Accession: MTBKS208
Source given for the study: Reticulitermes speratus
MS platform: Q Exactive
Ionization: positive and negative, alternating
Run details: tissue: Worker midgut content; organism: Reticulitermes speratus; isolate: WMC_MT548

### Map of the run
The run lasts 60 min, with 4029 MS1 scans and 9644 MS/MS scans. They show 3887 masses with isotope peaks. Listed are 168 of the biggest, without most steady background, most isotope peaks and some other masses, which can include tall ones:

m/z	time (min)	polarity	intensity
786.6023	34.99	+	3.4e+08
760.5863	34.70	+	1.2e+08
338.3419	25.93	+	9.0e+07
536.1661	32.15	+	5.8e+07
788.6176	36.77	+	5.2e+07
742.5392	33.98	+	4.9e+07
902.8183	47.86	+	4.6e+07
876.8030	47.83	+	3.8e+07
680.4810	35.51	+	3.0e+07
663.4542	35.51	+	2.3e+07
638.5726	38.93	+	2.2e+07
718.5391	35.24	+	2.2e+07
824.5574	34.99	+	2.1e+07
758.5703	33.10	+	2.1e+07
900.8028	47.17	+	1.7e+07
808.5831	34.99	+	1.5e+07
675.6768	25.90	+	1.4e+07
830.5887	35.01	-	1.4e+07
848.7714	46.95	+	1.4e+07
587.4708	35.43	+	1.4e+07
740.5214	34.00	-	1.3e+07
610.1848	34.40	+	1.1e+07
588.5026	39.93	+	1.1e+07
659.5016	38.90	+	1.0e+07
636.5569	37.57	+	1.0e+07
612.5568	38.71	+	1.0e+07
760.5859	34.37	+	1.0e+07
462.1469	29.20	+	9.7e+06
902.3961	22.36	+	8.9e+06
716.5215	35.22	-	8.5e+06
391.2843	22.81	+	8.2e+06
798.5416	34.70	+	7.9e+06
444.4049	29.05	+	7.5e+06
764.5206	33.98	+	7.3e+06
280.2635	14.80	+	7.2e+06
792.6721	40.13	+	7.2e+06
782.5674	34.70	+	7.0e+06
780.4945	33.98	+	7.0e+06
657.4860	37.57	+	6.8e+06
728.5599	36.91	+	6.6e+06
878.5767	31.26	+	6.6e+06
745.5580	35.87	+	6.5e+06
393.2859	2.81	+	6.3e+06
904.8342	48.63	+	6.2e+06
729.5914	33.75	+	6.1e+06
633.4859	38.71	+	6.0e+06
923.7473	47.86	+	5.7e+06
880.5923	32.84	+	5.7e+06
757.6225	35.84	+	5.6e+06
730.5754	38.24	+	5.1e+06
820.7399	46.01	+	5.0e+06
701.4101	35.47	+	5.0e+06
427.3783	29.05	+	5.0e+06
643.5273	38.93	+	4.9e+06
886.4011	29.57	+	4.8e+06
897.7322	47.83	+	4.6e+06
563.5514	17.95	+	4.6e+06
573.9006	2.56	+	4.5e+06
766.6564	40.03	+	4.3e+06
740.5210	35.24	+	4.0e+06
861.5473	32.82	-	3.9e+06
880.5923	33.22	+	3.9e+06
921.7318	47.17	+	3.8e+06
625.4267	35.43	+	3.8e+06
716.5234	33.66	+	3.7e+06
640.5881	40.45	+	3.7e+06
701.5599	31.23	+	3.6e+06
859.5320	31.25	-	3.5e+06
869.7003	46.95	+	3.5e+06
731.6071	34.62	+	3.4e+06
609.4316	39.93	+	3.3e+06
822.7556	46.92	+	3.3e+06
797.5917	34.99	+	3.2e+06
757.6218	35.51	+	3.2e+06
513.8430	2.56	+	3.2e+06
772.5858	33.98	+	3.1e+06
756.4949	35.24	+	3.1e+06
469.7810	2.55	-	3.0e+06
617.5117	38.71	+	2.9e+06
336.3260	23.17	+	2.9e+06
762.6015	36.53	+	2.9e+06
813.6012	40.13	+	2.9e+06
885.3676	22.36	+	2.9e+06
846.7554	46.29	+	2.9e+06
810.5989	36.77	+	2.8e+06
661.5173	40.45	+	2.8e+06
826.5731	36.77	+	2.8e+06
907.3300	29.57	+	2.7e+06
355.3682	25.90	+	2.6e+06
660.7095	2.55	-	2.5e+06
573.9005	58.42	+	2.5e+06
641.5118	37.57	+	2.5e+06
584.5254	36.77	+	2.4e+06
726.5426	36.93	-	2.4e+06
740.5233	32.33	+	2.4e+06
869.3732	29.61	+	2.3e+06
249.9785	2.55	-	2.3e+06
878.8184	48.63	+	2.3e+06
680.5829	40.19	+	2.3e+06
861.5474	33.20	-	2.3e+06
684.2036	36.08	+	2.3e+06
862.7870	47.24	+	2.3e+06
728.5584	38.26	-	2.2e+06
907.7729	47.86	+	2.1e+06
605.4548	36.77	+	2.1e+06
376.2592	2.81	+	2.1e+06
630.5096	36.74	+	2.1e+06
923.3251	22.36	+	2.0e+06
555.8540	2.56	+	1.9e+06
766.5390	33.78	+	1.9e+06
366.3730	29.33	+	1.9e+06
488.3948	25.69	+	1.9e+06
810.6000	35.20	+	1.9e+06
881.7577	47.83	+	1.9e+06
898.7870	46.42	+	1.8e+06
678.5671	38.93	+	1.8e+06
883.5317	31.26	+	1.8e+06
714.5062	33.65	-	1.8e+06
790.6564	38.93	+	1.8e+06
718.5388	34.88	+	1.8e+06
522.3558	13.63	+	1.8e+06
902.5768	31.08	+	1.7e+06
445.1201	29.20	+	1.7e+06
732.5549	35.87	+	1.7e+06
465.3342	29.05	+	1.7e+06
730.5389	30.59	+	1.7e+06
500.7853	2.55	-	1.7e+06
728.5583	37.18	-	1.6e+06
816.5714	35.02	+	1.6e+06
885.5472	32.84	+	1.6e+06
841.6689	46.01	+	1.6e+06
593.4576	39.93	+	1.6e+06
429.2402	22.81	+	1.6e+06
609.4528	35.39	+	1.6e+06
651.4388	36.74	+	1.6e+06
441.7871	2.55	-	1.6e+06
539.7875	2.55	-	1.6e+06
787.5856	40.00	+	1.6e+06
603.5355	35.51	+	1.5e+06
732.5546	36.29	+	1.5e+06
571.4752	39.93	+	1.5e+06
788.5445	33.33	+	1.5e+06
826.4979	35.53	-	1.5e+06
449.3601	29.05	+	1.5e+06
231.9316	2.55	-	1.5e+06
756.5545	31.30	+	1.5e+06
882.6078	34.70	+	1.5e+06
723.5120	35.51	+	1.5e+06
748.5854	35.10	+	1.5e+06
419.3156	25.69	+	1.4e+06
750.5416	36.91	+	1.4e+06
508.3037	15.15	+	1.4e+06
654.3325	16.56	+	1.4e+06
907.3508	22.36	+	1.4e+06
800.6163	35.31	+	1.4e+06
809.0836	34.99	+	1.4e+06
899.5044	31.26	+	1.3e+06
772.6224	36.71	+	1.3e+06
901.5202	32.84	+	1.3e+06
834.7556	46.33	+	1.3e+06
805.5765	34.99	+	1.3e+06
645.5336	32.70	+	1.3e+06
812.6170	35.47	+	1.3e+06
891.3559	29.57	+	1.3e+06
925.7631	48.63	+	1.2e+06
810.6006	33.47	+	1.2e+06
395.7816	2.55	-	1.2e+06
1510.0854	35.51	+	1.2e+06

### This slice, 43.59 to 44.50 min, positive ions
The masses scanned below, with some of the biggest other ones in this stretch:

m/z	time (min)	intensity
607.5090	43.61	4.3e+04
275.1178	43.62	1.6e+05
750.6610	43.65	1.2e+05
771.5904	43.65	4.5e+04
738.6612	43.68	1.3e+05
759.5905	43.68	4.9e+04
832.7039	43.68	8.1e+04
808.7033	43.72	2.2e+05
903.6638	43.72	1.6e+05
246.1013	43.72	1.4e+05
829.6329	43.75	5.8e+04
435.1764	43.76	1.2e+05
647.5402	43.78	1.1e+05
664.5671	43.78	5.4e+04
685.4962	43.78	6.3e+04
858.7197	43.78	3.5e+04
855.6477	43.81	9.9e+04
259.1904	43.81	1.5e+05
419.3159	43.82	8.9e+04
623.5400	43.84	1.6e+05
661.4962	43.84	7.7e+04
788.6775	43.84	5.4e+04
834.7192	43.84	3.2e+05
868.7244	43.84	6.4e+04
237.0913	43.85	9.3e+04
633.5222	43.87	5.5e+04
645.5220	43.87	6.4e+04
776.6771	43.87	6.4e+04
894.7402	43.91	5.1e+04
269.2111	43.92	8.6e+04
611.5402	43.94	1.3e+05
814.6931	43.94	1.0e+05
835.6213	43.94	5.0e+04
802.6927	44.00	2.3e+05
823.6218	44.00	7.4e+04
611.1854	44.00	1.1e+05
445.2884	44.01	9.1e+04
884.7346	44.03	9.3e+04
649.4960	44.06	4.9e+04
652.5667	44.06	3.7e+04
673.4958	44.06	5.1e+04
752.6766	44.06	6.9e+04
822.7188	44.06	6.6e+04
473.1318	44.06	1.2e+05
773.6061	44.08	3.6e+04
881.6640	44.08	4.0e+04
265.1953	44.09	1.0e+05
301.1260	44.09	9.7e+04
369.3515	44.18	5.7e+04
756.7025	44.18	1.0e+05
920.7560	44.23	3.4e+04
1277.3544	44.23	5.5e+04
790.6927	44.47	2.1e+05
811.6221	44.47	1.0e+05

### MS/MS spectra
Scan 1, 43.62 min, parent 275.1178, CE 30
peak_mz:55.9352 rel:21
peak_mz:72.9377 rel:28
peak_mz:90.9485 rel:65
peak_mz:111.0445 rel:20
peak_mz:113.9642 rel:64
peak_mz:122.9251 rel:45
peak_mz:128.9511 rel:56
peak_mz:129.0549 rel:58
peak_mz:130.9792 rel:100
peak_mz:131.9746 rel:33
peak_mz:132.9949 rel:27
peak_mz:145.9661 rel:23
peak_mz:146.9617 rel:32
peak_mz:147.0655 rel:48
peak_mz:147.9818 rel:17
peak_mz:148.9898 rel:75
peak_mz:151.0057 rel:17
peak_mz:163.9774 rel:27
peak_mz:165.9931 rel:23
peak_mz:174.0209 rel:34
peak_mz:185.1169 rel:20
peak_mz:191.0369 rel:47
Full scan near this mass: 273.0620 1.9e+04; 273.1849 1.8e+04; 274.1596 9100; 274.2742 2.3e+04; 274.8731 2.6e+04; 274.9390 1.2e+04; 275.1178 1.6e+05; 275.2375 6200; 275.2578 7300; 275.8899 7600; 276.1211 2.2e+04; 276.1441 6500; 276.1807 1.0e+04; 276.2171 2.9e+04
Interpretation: Probably not a sample metabolite as such: iron adduct ion, FeC11H25NO3+. (p = 0.91)

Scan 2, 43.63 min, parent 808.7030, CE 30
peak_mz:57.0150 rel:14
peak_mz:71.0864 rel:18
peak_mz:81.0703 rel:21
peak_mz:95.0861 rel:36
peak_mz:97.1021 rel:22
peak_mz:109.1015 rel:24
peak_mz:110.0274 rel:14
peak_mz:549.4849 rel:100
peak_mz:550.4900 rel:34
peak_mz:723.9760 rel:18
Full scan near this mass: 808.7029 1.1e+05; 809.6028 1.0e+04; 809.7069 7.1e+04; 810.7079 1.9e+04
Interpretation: No annotation.

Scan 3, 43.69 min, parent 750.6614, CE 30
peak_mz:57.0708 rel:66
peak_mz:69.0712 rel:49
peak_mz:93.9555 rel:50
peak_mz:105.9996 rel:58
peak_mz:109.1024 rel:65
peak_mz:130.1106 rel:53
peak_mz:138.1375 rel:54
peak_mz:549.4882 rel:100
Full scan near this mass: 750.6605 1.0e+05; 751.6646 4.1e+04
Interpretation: Composition C46H88NO6+; not identified further. A better scan would help confirm this.

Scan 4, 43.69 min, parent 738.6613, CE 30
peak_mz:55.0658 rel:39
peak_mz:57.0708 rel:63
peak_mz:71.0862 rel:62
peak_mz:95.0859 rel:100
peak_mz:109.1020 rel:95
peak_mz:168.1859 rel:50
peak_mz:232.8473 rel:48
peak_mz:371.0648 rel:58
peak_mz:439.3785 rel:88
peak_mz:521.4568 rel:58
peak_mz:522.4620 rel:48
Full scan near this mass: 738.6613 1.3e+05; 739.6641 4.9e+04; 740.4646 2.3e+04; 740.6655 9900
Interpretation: Level 3: TG 42:1 | C45H84O6 | [M+NH4]+. Only the total of carbons and double bonds is known.
Peak assignments: m/z 521.4568 C33H61O4+; m/z 439.3785 C27H51O4+; m/z 109.1020 C8H13+; m/z 95.0859 C7H11+; m/z 71.0862 C5H11+; m/z 57.0708 C4H9+

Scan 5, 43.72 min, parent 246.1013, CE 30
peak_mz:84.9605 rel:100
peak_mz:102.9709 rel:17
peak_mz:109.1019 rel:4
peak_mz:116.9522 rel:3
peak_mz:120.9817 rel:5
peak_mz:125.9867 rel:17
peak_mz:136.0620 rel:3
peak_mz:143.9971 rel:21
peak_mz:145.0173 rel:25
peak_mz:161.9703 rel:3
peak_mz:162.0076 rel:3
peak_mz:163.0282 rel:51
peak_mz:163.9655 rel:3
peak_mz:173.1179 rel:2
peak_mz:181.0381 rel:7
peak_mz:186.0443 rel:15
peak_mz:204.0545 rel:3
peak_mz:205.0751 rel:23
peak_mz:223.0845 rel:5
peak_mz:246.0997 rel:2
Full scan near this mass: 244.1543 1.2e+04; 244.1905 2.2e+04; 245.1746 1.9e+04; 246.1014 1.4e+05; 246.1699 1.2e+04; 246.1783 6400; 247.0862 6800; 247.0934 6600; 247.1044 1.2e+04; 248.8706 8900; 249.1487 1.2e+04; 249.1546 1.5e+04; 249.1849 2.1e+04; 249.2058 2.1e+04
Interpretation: Probably not a sample metabolite as such: calcium adduct ion, CaC9H20NO4+. (p = 0.85)

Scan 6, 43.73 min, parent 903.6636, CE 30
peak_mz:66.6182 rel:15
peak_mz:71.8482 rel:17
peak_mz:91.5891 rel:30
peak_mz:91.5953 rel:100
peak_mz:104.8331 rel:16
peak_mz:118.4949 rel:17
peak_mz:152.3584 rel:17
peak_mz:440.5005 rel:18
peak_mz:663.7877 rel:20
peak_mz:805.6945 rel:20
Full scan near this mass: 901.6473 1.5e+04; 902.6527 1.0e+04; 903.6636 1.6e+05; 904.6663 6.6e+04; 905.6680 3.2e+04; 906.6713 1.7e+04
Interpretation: Composition C59H92KO4+; not identified further. Another ion of the same compound would help confirm this. Some main peaks are unassigned, so the spectrum may be mixed.

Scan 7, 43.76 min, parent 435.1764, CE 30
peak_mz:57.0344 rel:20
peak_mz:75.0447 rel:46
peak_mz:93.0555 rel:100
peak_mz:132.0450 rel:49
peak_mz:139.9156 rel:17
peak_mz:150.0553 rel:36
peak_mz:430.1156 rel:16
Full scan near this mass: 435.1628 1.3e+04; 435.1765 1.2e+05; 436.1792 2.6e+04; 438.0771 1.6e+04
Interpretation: Ion formula probably C21H27N2O8+. (p = 0.63).
Chance of each structure for C21H26N2O8 [M+H]+: O=C(Nc1ccc(Cc2ccc(NC(=O)OCC(O)CO)cc2)cc1)OCC(O)CO (in silico) 0.18; other 0.82
Peak assignments: m/z 150.0553 C8H8NO2+; m/z 132.0450 C8H6NO+; m/z 93.0555 C3H9O3+; m/z 75.0447 C3H7O2+; m/z 57.0344 C3H5O+

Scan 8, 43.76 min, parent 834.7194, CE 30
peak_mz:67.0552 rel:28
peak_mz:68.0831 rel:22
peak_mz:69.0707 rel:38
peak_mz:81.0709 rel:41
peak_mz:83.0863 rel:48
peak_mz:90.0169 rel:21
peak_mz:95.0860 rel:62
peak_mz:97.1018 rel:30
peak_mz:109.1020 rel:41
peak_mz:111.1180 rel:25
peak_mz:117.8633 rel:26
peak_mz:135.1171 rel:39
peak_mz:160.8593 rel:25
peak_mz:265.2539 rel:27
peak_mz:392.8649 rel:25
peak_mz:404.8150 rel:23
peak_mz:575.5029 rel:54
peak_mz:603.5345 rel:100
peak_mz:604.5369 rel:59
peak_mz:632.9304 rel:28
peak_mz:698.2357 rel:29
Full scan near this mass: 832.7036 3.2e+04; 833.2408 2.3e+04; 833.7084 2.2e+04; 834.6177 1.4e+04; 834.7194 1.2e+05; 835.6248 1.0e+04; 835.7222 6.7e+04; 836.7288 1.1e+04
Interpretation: Unknown.

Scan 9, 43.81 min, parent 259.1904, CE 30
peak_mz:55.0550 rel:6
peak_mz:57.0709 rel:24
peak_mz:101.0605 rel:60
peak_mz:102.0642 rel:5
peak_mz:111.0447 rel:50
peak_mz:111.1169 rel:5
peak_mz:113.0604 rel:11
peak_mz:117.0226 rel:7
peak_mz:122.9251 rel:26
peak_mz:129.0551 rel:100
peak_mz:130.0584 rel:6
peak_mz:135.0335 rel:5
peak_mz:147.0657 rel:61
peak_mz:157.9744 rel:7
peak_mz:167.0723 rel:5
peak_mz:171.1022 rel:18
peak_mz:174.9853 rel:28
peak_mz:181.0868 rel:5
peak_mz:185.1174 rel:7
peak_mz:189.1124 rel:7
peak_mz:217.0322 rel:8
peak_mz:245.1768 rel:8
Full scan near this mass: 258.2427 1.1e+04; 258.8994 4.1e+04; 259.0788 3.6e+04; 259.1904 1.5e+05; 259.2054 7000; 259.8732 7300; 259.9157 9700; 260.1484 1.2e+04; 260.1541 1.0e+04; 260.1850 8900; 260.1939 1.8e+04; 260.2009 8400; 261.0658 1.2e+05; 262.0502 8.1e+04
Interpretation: Tentatively dibutyladipate, CCCCOC(=O)CCCCC(=O)OCCCC (C14H26O4, [M+H]+). (p = 0.54).
Chance of each structure for C14H26O4 [M+H]+: dibutyladipate, CCCCOC(=O)CCCCC(=O)OCCCC 0.54; Diisobutyl adipate, CC(C)COC(=O)CCCCC(=O)OCC(C)C 0.19; other 0.27
Peak assignments: m/z 189.1124 C9H17O4+ loss of C5H10; m/z 185.1174 C10H17O3+ loss of C4H10O; m/z 171.1022 C9H15O3+ loss of C5H12O; m/z 147.0657 C6H11O4+ loss of C8H16; m/z 129.0551 C6H9O3+ loss of C8H18O; m/z 113.0604 C6H9O2+ loss of C8H18O2; m/z 111.1169 C8H15+ loss of C6H12O4; m/z 111.0447 C6H7O2+; m/z 101.0605 C5H9O2+ loss of C9H18O2; m/z 57.0709 C4H9+; m/z 55.0550 C4H7+

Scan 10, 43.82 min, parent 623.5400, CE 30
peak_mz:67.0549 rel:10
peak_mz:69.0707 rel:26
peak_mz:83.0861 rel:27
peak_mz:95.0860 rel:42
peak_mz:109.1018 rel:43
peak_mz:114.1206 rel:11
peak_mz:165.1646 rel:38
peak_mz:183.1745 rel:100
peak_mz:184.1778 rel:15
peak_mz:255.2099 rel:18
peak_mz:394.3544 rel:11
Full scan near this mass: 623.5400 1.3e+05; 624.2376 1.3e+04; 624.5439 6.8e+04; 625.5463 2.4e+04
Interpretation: Candidate ion formulas, none certain: C42H71O3+, score 0.86. Top candidate: [M+H]+ of C42H70O3. If C42H71O3+: fragments: 183.1745 C12H23O+, 165.1646 C12H21+, 109.1018 C8H13+, 95.0860 C7H11+, 83.0861 C6H11+, 69.0707 C5H9+, 67.0549 C5H7+.

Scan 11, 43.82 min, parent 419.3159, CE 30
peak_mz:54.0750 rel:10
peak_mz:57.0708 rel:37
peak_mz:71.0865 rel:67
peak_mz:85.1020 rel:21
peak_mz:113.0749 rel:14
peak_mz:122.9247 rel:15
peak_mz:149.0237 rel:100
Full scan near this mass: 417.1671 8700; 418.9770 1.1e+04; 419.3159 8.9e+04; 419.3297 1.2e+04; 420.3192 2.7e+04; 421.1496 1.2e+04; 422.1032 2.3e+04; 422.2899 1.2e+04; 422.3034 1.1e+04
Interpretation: C26H43O4+; most likely C26H42O4 as [M+H]+. No structure assigned. (p = 0.97). Class: Benzene and substituted derivatives.
Peak assignments: m/z 149.0237 C8H5O3+; m/z 85.1020 C6H13+; m/z 71.0865 C5H11+; m/z 57.0708 C4H9+

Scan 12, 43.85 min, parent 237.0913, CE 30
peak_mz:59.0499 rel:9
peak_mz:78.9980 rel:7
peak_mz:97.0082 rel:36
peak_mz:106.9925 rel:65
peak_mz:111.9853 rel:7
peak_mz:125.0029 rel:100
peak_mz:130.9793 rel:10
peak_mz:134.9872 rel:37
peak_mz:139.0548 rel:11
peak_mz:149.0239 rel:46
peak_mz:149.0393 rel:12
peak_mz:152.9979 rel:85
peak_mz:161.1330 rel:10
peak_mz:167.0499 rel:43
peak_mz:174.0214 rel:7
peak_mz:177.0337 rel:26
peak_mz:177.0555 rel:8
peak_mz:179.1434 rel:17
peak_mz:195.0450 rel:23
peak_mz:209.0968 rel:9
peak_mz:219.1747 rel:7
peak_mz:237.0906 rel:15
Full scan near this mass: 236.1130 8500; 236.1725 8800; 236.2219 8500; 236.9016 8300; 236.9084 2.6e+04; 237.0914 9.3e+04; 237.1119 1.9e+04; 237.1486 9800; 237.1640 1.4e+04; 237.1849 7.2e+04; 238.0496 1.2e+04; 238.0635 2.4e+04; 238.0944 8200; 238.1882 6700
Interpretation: Not annotated. The spectrum may be mixed.

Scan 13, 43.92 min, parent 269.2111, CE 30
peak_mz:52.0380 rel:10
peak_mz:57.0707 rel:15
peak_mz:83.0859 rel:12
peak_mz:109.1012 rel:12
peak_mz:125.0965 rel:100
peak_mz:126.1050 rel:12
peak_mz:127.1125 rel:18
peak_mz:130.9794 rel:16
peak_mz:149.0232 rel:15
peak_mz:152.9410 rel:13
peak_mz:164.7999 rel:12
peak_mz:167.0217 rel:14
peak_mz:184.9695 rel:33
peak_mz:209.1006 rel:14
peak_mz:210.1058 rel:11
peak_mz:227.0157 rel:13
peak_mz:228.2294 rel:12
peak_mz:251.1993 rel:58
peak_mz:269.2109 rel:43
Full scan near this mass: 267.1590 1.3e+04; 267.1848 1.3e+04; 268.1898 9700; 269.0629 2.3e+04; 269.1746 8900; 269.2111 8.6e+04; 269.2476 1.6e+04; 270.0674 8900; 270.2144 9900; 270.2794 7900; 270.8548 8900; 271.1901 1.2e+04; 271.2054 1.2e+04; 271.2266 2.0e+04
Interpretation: Composition C16H29O3+; not identified further. Another ion of the same compound would help confirm this.

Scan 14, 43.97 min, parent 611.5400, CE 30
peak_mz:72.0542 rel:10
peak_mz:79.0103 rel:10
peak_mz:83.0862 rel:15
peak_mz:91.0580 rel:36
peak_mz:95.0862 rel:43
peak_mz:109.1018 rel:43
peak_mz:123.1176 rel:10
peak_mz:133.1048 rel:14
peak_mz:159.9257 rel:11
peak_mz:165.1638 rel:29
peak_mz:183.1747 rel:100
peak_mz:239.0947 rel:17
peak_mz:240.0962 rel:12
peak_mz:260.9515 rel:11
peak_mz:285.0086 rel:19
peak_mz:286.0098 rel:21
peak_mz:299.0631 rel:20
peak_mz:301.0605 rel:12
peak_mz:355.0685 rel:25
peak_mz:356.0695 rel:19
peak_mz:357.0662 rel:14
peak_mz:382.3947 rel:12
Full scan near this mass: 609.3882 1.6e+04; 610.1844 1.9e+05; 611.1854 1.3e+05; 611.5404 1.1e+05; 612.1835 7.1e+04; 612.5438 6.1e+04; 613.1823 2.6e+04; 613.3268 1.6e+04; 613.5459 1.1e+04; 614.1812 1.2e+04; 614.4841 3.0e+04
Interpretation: Unknown. The spectrum may be mixed.

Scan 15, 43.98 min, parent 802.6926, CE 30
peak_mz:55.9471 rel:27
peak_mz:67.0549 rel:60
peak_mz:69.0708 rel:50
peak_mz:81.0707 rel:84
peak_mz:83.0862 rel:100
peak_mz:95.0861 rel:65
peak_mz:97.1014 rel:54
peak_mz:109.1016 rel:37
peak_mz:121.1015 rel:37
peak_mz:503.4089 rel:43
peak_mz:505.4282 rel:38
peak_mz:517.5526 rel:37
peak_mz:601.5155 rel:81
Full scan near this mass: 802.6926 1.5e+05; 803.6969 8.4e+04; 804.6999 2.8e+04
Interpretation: C50H92NO6+; most likely C50H88O6 as [M+NH4]+. No structure assigned. (p = 0.89).
Peak assignments: m/z 121.1015 C9H13+; m/z 109.1016 C8H13+; m/z 97.1014 C7H13+; m/z 95.0861 C7H11+; m/z 83.0862 C6H11+; m/z 81.0707 C6H9+; m/z 69.0708 C5H9+; m/z 67.0549 C5H7+

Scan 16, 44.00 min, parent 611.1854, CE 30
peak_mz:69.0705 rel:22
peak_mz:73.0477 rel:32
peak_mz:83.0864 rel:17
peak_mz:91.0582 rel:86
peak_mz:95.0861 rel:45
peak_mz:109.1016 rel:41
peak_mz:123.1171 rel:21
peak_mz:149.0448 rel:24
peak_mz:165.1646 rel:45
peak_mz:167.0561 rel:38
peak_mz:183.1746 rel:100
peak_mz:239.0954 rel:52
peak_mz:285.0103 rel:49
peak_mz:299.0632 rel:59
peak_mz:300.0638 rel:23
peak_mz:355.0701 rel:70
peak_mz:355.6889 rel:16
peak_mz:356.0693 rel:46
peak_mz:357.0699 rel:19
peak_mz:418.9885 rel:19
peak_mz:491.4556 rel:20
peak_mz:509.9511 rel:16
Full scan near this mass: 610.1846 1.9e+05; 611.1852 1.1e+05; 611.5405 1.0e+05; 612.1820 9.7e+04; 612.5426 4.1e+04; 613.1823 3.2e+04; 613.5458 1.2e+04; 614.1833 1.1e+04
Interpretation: Likely siloxane background ion. (p = 0.95)

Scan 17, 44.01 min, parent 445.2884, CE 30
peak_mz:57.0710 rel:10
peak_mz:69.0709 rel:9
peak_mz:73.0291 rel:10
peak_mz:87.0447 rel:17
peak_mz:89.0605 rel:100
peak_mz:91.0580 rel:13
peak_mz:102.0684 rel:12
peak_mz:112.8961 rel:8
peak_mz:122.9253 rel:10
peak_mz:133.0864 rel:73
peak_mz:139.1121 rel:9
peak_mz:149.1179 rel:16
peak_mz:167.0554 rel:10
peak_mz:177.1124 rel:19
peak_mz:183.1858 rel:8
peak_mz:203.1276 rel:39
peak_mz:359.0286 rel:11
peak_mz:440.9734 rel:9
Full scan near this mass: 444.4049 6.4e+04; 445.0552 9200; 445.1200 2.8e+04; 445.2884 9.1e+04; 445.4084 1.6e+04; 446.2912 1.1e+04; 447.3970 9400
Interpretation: Unknown.

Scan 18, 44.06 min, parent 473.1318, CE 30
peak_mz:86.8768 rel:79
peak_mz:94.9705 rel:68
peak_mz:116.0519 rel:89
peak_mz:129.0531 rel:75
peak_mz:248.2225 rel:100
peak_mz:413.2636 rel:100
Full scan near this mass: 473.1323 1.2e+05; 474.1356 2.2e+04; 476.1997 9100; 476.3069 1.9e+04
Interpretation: Ion formula probably C21H26KN2O8+. Another ion of the same compound would help confirm this. Some main peaks are unassigned, so the spectrum may be mixed.

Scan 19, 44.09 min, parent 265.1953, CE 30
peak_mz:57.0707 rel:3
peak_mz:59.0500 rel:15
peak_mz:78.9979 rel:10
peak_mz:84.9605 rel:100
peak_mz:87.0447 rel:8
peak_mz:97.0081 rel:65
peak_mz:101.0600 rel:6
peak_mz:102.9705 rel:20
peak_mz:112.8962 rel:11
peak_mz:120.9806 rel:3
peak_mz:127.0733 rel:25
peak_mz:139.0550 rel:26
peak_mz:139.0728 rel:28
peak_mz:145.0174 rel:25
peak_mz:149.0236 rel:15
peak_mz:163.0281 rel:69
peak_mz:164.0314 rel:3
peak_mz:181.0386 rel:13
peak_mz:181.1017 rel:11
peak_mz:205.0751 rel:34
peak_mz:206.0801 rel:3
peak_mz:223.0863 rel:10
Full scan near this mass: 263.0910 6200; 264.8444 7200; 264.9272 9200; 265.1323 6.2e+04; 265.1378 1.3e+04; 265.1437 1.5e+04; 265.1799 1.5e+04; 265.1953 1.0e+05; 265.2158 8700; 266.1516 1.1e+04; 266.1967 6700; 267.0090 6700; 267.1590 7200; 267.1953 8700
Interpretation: No confident match or formula. The spectrum may be mixed.

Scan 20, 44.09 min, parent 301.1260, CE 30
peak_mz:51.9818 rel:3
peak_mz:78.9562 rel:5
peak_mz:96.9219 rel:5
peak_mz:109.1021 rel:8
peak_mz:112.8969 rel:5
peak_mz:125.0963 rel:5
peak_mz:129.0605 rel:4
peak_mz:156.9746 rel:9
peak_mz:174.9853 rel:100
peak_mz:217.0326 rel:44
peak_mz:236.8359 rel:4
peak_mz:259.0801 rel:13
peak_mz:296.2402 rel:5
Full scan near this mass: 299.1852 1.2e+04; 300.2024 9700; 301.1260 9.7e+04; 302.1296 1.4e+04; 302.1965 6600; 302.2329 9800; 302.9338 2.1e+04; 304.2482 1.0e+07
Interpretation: Candidate ion formulas, none certain: C12H22NaO7+, score 0.45; C18H21O2S+, score 0.22. Precursor loses C3H6 to 259.0801.

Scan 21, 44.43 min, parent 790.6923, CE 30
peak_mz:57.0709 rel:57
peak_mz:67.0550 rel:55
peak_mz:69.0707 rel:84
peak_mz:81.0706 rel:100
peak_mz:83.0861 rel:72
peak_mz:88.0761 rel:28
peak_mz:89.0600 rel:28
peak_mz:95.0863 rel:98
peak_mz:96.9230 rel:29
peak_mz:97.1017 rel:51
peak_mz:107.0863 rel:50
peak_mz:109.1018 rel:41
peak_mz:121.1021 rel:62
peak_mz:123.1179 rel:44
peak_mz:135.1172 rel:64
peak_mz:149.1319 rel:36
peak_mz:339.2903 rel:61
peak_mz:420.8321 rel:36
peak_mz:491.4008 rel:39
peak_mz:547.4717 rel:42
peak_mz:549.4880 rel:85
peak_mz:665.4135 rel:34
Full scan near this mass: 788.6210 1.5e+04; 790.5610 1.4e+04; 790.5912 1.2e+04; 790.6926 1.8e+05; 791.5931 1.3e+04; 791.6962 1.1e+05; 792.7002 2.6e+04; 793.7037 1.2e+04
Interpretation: Composition C49H92NO6+; not identified further. (p = 1.00). Class: Glycerolipids.
Peak assignments: m/z 549.4880 C35H65O4+; m/z 339.2903 C21H39O3+; m/z 149.1319 C11H17+; m/z 135.1172 C10H15+; m/z 123.1179 C9H15+; m/z 121.1021 C9H13+; m/z 109.1018 C8H13+; m/z 107.0863 C8H11+; m/z 97.1017 C7H13+; m/z 95.0863 C7H11+; m/z 83.0861 C6H11+; m/z 81.0706 C6H9+; m/z 69.0707 C5H9+; m/z 67.0550 C5H7+; m/z 57.0709 C4H9+

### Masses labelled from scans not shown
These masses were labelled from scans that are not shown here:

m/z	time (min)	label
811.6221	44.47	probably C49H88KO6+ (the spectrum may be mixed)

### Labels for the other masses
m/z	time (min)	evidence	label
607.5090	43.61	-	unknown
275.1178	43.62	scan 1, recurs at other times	probably an iron adduct ion (perhaps background, or a peak's tail)
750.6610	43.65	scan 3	probably C46H88NO6+
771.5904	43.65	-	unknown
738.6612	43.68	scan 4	TG 42:1, C45H84O6 [M+NH4]+
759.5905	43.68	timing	probably [M+K]+ of the molecule that gives 738.6612 (TG 42:1)
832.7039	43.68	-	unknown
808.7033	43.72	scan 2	unknown
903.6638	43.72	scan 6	probably C59H92KO4+ (the spectrum may be mixed)
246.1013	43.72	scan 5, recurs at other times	probably a calcium adduct ion (perhaps background, or a peak's tail)
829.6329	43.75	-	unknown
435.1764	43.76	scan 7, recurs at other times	tentatively C21H27N2O8+ (perhaps background, or a peak's tail)
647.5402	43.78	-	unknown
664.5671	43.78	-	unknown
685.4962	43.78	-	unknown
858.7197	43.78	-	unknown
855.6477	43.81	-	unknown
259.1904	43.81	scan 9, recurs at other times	tentatively dibutyladipate, C14H26O4 [M+H]+, usually a lab contaminant (perhaps background, or a peak's tail)
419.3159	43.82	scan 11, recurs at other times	probably C26H42O4 [M+H]+ (perhaps background, or a peak's tail)
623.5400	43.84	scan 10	unknown
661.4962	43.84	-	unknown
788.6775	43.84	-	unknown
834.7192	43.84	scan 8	unknown
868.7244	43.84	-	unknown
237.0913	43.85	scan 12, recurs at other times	unknown (perhaps background, or a peak's tail)
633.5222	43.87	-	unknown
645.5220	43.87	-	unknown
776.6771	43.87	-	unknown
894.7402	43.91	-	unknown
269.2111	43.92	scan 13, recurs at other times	probably C16H29O3+ (perhaps background, or a peak's tail)
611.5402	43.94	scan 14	unknown
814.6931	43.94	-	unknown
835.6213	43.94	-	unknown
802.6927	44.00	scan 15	probably C50H88O6 [M+NH4]+
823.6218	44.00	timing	probably [M+K]+ of the molecule that gives 802.6927 (C50H88O6)
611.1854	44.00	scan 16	probably a siloxane background ion
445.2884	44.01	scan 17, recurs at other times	unknown (perhaps background, or a peak's tail)
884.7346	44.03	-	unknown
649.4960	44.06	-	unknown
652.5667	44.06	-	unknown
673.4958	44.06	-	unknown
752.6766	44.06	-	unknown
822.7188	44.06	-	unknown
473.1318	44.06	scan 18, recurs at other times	tentatively C21H26KN2O8+ (the spectrum may be mixed) (perhaps background, or a peak's tail)
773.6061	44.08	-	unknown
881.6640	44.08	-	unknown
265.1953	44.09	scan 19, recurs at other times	unknown (perhaps background, or a peak's tail)
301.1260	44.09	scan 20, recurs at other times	unknown (perhaps background, or a peak's tail)
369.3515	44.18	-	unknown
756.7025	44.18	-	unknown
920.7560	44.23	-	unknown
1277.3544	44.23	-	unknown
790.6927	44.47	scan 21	C49H92NO6+

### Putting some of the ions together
- At 43.68 min, 2 masses probably come from one molecule, TG 42:1 (C45H84O6): 738.6612 [M+NH4]+ and 759.5905 [M+K]+.
- At 44.00 min, 2 masses probably come from one molecule, C50H88O6: 802.6927 [M+NH4]+ and 823.6218 [M+K]+.